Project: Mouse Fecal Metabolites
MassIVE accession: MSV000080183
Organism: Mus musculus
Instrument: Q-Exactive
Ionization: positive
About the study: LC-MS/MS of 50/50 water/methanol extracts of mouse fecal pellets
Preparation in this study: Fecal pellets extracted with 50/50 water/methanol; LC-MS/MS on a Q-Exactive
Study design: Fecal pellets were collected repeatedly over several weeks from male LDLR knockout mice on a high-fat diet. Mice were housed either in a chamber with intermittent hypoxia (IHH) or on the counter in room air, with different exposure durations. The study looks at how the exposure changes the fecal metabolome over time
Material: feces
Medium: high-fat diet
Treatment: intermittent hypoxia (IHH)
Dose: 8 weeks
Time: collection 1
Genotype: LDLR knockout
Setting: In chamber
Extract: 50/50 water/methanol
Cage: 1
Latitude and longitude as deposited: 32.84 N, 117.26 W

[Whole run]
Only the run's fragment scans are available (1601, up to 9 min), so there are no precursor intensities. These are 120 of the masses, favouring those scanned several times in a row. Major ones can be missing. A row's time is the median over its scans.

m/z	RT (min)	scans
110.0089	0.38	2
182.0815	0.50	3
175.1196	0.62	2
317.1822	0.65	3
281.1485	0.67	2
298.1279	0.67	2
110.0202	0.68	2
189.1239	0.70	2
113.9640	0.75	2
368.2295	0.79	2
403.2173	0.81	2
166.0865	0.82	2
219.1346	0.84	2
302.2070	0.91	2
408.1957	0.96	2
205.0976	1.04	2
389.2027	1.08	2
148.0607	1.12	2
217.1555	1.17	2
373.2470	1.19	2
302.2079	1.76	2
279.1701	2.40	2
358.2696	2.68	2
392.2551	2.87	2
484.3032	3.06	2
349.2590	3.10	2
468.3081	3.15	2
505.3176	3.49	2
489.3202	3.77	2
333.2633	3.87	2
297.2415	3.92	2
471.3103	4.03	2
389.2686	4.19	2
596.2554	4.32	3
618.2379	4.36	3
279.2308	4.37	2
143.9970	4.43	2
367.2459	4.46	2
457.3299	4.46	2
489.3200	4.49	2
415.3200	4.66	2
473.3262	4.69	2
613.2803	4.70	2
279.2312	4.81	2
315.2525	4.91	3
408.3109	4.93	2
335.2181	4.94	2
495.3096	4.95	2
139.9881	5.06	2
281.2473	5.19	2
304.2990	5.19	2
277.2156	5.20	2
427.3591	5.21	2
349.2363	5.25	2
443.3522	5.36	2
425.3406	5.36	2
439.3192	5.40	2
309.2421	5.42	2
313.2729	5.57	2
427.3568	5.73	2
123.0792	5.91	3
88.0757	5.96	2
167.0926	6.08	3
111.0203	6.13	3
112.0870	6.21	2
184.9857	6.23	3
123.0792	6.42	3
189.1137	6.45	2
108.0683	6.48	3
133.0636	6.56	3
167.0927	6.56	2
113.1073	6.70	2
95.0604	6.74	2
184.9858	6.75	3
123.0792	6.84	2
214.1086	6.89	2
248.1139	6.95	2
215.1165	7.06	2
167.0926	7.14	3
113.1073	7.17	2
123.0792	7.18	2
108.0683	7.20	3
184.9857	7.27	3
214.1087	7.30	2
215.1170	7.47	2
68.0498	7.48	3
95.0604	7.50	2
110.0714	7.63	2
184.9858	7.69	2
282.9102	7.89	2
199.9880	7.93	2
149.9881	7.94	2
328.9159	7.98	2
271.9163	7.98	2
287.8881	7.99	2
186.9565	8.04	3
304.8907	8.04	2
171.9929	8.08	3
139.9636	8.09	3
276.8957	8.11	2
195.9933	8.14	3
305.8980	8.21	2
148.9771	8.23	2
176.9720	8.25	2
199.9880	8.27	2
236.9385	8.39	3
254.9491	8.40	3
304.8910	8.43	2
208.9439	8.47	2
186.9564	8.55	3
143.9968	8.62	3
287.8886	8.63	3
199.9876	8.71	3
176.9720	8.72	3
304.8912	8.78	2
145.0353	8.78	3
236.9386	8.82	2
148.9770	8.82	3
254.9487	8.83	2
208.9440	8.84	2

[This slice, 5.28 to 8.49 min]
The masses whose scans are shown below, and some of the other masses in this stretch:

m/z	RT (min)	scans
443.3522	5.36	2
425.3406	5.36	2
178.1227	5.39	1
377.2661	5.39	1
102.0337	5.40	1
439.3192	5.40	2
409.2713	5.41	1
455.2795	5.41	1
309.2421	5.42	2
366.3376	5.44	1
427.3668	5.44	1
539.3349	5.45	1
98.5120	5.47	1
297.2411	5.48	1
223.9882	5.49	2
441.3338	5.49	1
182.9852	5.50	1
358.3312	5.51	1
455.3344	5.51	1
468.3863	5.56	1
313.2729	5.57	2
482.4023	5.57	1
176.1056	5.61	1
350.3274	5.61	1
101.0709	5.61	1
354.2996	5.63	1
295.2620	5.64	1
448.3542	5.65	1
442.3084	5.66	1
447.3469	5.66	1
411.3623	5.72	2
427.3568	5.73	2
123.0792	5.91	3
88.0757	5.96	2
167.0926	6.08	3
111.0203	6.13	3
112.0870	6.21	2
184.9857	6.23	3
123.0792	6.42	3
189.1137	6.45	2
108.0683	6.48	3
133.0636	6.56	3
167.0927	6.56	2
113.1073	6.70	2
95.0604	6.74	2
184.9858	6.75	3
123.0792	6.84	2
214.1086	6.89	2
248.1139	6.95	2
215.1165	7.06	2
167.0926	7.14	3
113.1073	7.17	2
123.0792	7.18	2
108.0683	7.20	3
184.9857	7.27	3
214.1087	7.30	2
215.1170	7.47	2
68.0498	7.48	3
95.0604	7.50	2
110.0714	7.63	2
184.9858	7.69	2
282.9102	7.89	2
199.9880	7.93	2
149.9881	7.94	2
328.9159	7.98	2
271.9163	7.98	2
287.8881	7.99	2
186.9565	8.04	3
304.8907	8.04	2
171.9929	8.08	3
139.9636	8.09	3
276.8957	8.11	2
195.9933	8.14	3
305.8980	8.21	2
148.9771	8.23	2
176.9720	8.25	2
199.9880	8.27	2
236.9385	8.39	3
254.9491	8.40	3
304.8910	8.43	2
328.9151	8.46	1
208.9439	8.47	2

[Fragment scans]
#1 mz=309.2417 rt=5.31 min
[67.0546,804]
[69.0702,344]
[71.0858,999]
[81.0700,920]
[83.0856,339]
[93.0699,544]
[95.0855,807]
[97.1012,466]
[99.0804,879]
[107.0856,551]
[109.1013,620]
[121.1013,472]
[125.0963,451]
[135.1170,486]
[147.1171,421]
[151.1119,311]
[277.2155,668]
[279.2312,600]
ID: Fragment formulas: 81.0700 C6H9+, 71.0858 C5H11+. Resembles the [M+H-H2O]+ spectrum of FA 18:1;O2 (m/z 297.2424); the precursor differs by +C. Ion formula C19H33O3+. The link is tentative.

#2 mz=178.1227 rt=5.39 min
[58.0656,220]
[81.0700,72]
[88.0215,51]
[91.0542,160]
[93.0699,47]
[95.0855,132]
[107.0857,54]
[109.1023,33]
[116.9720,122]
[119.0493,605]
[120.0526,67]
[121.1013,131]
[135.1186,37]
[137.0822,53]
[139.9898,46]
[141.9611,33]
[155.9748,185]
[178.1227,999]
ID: Losses from the precursor: C3H9N to 119.0493. Assigned product ions: 119.0493 C8H7O+, 91.0542 C7H7+, 58.0656 C3H8N+. Ion C11H16NO+, likely [M]+ of C11H16NO; structure open. Confidence 0.83.
Chance of each structure for C11H16NO [M]+: (2-formylphenyl)methyl-trimethylazanium, C[N+](C)(C)Cc1ccccc1C=O 35% | trimethyl(phenacyl)azanium, C[N+](C)(C)CC(=O)c1ccccc1 14% | (3-formylphenyl)methyl-trimethylazanium, C[N+](C)(C)Cc1cccc(C=O)c1 12% | (4-formylphenyl)methyl-trimethylazanium, C[N+](C)(C)Cc1ccc(C=O)cc1 10% | none of these 29%

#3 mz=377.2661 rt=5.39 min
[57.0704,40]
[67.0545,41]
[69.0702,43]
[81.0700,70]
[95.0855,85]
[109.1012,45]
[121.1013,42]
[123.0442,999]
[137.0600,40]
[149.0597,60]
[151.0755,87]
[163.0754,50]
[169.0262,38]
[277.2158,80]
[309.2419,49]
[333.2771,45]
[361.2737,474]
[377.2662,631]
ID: Ion formula probably C21H38NaO4+. This spectrum alone may not be enough to confirm it. Confidence 0.56.

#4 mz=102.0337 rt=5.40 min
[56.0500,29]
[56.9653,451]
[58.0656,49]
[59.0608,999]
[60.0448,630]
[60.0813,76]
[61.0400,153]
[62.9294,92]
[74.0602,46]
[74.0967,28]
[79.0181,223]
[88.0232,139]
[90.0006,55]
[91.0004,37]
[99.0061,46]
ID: No confident formula. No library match.

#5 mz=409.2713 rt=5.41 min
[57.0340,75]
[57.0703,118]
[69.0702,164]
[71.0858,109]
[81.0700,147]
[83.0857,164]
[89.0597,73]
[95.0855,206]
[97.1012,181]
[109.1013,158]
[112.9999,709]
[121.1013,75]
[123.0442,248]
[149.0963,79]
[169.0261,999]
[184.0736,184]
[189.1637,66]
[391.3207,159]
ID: Ion C20H42O6P+, likely [M+H]+ of C20H41O6P; structure open. This scan alone may not settle the call. Confidence 0.84.
Chance of each structure for C20H41O6P [M+H]+: CCCCCCCCCCCCCCCC1OCC(COP(=O)(O)OC)O1 (in silico) 15% | none of these 85%

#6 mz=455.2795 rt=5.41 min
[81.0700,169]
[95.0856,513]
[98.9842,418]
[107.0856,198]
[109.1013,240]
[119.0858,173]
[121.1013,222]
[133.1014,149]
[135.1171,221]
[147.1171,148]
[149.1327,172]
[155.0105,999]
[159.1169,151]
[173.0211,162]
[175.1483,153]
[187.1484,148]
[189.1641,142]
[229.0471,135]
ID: Assigned product ions: 155.0105 C3H8O5P+, 135.1171 C10H15+, 121.1013 C9H13+, 109.1013 C8H13+, 98.9842 H4O4P+, 95.0856 C7H11+. Tentatively the lipid LPG O-15:1 (C21H43O8P, [M+H]+). Confidence 0.65.

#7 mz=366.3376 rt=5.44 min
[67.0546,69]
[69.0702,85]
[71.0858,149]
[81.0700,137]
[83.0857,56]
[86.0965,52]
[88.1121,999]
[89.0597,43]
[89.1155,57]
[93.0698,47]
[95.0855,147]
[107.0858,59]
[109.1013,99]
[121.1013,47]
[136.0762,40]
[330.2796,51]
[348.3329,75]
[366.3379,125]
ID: Ion C23H44NO2+, likely [M+H]+ of C23H43NO2; structure open. Confidence 0.83.
Chance of each structure for C23H43NO2 [M+H]+: N-pentyl-11-[(2S,3R)-3-pentyloxiran-2-yl]undec-9-enamide, CCCCCNC(=O)CCCCCCCC=CCC1OC1CCCCC 23% | none of these 77%

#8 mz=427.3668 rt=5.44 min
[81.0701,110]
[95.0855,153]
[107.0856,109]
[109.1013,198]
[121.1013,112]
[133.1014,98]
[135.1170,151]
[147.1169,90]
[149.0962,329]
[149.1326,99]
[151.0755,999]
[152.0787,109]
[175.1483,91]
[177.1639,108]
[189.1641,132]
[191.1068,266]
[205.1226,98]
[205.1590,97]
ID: Fragments with one fitting formula: 135.1170 C10H15+, 121.1013 C9H13+, 109.1013 C8H13+, 95.0855 C7H11+, 81.0701 C6H9+. No confident formula. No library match.

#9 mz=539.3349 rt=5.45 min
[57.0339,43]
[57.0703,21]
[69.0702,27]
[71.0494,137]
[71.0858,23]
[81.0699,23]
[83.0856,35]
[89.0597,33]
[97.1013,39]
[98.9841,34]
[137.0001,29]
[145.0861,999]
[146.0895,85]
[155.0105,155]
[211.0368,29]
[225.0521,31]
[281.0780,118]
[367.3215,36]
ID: Fragment formulas: 281.0780 C10H18O7P+, 155.0105 C3H8O5P+, 145.0861 C7H13O3+, 71.0494 C4H7O+, 57.0339 C3H5O+. Ion formula probably C26H52O9P+.

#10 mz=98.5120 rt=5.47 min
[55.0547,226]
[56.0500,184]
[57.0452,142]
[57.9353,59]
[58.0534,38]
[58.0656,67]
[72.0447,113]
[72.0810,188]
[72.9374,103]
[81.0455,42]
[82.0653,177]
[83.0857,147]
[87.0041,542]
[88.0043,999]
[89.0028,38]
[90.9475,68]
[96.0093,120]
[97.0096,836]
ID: No confident formula. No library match.

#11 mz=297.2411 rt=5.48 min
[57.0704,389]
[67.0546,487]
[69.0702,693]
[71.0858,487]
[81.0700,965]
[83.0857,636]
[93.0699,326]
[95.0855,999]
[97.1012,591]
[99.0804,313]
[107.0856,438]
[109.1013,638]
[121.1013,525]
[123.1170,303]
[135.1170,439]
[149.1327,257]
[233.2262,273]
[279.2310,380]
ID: Losses from the precursor: H2O to 279.2310, CH2O2 + H2O to 233.2262. Fragment formulas: 109.1013 C8H13+, 95.0855 C7H11+, 81.0700 C6H9+, 69.0702 C5H9+. Probably FA 18:2;O, C18H32O3, as [M+H]+. Confidence 0.76.

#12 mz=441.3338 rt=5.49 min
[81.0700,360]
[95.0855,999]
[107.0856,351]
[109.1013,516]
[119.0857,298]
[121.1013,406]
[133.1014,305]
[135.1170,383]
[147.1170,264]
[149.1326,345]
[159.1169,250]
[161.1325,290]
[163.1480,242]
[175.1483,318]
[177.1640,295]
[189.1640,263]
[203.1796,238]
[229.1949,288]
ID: Fragments with one fitting formula: 135.1170 C10H15+, 121.1013 C9H13+, 109.1013 C8H13+, 95.0855 C7H11+, 81.0700 C6H9+. Tentative formulas, best first: C24H45N2O5+ 0.08. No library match.

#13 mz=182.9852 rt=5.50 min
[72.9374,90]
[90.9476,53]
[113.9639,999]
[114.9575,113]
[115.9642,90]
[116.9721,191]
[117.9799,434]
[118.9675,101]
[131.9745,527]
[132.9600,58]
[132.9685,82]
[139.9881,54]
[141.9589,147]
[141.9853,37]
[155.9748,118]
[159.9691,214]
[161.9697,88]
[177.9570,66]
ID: Likely inorganic or metal-containing ion. Confidence 0.80.

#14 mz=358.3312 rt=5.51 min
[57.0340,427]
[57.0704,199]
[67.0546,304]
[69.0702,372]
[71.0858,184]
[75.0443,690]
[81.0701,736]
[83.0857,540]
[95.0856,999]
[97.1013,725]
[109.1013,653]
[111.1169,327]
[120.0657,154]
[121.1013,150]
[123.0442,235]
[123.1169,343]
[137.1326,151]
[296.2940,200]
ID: Assigned product ions: 95.0856 C7H11+, 81.0701 C6H9+. Ion C21H44NO3+, likely [M+NH4]+ of C21H40O3; structure open. Confidence 0.89.

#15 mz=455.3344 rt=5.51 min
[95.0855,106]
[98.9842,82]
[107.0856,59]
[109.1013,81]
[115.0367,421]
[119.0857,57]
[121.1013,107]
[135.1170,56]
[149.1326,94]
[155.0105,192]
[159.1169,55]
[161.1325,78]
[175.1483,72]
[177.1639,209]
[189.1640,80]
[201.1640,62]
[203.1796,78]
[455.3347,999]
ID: Fragment formulas: 177.1639 C13H21+, 115.0367 C3H8NaO3+. Ion C24H48NaO6+, likely [M+Na]+ of C24H48O6; structure open. Confidence 0.73.

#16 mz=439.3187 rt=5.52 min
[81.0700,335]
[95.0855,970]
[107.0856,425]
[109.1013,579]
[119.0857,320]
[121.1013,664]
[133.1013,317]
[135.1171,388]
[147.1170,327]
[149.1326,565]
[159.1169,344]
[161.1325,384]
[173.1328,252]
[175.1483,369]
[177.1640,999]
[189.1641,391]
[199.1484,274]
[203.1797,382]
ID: Fragments with one fitting formula: 149.1326 C11H17+, 121.1013 C9H13+, 109.1013 C8H13+, 107.0856 C8H11+, 95.0855 C7H11+. No confident formula. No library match.

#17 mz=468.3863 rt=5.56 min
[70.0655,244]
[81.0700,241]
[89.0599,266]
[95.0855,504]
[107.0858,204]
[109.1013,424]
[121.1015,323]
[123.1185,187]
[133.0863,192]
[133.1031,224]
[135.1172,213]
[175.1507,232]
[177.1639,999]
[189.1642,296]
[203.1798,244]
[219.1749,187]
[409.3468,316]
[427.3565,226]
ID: The ion is C24H54NO7+. This scan alone may not settle the call. Confidence 0.90.

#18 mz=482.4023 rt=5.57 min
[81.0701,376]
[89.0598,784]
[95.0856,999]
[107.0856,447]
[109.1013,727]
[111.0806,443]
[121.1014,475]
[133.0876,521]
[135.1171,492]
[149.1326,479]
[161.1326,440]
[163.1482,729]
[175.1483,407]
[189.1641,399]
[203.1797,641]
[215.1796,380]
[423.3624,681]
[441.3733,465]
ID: The ion is C25H56NO7+. This scan alone may not settle the call. Confidence 0.96.

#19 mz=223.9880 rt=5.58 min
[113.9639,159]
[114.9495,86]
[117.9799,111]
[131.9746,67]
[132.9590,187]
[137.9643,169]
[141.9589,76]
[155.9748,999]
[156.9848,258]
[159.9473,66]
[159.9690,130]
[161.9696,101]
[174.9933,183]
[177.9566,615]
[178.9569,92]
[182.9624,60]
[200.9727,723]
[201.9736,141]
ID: Likely inorganic or metal-containing ion. Confidence 0.80.

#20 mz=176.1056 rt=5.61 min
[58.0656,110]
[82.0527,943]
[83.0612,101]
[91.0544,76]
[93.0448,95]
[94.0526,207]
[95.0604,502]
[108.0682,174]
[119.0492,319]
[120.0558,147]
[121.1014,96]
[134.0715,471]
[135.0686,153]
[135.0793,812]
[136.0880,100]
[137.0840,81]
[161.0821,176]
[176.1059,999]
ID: Ion formula probably C11H14NO+. This scan alone may not settle the call. Confidence 0.85.

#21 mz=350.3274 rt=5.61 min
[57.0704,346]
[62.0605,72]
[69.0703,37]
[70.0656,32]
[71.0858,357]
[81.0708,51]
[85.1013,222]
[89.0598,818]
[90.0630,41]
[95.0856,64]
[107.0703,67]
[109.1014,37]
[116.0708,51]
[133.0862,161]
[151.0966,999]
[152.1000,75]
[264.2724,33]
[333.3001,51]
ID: Fragments: 151.0966 C6H15O4+, 71.0858 C5H11+, 57.0704 C4H9+. Tentatively 2-[2-(2-tridecoxyethoxy)ethoxy]ethanol, CCCCCCCCCCCCCOCCOCCOCCO or a related isomer (C19H40O4, [M+NH4]+). Confidence 0.58.

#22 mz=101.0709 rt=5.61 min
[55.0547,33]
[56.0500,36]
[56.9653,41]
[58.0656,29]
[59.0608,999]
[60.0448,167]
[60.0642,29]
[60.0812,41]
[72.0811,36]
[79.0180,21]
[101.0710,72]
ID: Losses from the precursor: C2H2O to 59.0608. Assigned product ions: 60.0448 C2H6NO+, 59.0608 C2H7N2+. Ion C4H9N2O+, likely [M+H]+ of C4H8N2O; structure open. Confidence 0.78.
Chance of each structure for C4H8N2O [M+H]+: N-(1-aminoethenyl)acetamide, C=C(N)NC(C)=O 19% | N-(methyliminomethyl)acetamide, CN=CNC(C)=O 7% | none of these 74%

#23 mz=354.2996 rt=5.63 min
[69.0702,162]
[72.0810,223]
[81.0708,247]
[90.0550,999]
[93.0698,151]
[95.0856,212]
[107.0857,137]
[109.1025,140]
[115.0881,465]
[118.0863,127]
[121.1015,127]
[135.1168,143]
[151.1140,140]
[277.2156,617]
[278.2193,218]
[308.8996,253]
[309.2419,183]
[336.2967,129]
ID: Losses from the precursor: C2H7N to 309.2419. Fragment formulas: 277.2156 C18H29O2+, 90.0550 C3H8NO2+, 81.0708 C6H9+, 72.0810 C4H10N+. Ion C21H40NO3+, likely [M+H]+ of C21H39NO3; structure open. Confidence 0.97.

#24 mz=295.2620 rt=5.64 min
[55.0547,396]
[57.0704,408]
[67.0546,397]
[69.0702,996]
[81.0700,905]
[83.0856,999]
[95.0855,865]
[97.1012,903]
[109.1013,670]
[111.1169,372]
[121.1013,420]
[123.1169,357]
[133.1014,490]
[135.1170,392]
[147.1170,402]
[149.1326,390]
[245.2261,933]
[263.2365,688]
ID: Losses from the precursor: CH4O to 263.2365. Fragments: 245.2261 C18H29+, 83.0856 C6H11+, 81.0700 C6H9+, 69.0702 C5H9+. Tentatively the lipid FA 18:1;O methyl ester (C19H36O3, [M+H-H2O]+). Confidence 0.66.

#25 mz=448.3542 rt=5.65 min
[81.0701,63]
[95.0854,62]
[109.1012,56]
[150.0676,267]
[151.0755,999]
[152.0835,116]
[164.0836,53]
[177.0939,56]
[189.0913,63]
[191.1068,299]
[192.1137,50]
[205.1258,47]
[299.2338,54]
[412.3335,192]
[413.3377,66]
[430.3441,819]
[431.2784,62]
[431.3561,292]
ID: Losses from the precursor: H2O to 430.3441, 2 H2O to 412.3335. Tentative formulas, best first: C26H46N3O3+ 0.76; C24H51NO4P+ 0.23. Top candidate: [M+H]+ of C26H45N3O3. Assuming C26H46N3O3+: assigned product ions: 430.3441 C26H44N3O2+, 412.3335 C26H42N3O+, 191.1068 C12H15O2+, 151.0755 C9H11O2+. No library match.

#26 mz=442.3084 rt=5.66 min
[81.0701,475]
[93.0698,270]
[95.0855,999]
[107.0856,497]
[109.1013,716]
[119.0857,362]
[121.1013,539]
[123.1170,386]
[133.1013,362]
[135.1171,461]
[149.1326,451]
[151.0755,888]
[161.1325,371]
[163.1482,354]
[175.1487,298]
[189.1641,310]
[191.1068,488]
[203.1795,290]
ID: Fragments with one fitting formula: 121.1013 C9H13+, 109.1013 C8H13+, 107.0856 C8H11+, 95.0855 C7H11+, 81.0701 C6H9+. Tentative formulas, best first: C24H45NO4P+ 0.10. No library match.

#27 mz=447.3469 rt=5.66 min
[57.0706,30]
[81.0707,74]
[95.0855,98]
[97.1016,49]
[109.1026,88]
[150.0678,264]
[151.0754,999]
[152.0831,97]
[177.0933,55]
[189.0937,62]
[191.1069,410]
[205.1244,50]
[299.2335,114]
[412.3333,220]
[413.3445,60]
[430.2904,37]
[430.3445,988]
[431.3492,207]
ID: Assigned product ions: 191.1069 C12H15O2+, 151.0754 C9H11O2+, 109.1026 C8H13+, 95.0855 C7H11+. Ion C28H47O4+, likely [M+H]+ of C28H46O4; structure open. Confidence 0.88.
Chance of each structure for C28H46O4 [M+H]+: 13'-Carboxy-gamma-tocopherol, Cc1c(O)cc2c(c1C)OC(C)(CCCC(C)CCCC(C)CCCC(C)C(=O)O)CC2 23% | CC1=C(C)C(=O)C(CCC(C)CCCC(C)CCCC(C)CCCC(C)C(=O)O)=CC1=O 11% | COc1cc(C)c2c(c1)CCC(C)(CCCC(C)CCCC(C)CCCC(C)C(=O)O)O2 4% | none of these 62%

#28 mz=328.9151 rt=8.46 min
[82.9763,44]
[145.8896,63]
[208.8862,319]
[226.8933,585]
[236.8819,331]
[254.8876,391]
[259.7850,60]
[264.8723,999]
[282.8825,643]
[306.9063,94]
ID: Likely inorganic or metal-containing ion. Confidence 0.80.

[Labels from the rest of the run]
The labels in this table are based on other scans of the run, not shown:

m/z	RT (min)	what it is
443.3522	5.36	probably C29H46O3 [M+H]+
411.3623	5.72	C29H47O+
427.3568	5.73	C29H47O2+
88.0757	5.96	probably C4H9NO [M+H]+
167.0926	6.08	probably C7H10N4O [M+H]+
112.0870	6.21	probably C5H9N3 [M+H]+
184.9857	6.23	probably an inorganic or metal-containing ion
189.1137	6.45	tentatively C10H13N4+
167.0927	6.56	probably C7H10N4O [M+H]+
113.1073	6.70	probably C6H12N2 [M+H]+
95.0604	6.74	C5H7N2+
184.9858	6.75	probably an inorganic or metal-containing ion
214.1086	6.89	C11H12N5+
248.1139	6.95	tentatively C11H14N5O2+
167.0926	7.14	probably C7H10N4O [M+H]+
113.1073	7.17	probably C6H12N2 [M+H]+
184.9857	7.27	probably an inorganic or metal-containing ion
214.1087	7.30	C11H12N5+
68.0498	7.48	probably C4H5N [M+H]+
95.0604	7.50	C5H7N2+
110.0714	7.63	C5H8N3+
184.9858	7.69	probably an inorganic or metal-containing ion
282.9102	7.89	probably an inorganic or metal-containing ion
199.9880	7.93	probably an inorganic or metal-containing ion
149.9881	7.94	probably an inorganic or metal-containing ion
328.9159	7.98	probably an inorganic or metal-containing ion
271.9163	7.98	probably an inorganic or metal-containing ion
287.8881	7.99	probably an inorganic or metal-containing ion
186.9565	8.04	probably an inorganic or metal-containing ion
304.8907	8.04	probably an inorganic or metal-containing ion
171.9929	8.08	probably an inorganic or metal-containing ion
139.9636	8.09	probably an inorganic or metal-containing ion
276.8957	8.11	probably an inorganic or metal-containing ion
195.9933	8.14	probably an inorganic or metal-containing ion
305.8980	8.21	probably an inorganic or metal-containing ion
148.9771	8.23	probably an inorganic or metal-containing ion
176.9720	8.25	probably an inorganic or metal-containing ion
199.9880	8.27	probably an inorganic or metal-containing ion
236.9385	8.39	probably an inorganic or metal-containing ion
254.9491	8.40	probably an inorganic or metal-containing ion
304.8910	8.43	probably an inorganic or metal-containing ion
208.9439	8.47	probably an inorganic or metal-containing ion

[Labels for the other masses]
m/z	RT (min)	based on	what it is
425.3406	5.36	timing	probably [M+H-H2O]+ of the molecule that gives 443.3522 (C29H46O3)
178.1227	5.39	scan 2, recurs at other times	probably C11H16NO [M]+ (perhaps background, or a peak's tail)
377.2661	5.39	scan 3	tentatively C21H38NaO4+
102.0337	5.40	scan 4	unknown
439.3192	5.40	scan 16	unknown
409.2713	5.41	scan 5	probably C20H41O6P [M+H]+
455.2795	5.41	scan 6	tentatively LPG O-15:1, C21H43O8P [M+H]+
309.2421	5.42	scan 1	C19H33O3+
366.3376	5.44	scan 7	probably C23H43NO2 [M+H]+
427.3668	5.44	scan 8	unknown
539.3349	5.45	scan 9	tentatively C26H52O9P+
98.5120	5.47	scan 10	unknown
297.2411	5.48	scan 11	likely FA 18:2;O, C18H32O3 [M+H]+
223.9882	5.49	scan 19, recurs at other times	probably an inorganic or metal-containing ion (perhaps background, or a peak's tail)
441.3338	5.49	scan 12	unknown
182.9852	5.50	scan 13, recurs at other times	probably an inorganic or metal-containing ion (perhaps background, or a peak's tail)
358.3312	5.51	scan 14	probably C21H40O3 [M+NH4]+
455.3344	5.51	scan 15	probably C24H48O6 [M+Na]+
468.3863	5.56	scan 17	probably C24H54NO7+
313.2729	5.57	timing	probably [M+H]+ of the molecule that gives 295.2620 (tentatively FA 18:1;O methyl ester)
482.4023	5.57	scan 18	probably C25H56NO7+
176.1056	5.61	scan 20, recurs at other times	tentatively C11H14NO+ (perhaps background, or a peak's tail)
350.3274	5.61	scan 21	tentatively 2-[2-(2-tridecoxyethoxy)ethoxy]ethanol or an isomer, C19H40O4 [M+NH4]+, usually a lab contaminant
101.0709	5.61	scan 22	probably C4H8N2O [M+H]+
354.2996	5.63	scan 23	probably C21H39NO3 [M+H]+
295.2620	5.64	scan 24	tentatively FA 18:1;O methyl ester, C19H36O3 [M+H-H2O]+
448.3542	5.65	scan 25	unknown
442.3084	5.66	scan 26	unknown
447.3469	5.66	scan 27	probably C28H46O4 [M+H]+
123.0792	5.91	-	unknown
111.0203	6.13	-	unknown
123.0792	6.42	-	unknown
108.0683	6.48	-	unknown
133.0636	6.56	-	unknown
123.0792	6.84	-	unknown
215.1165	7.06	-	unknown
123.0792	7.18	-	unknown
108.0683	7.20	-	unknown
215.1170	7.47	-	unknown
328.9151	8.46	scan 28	probably an inorganic or metal-containing ion

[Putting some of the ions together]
- At 5.36 min, 2 masses probably come from one molecule, C29H46O3: 443.3522 [M+H]+ and 425.3406 [M+H-H2O]+.
- At 5.64 min, 2 masses probably come from one molecule, tentatively FA 18:1;O methyl ester (C19H36O3): 295.2620 [M+H-H2O]+ and 313.2729 [M+H]+.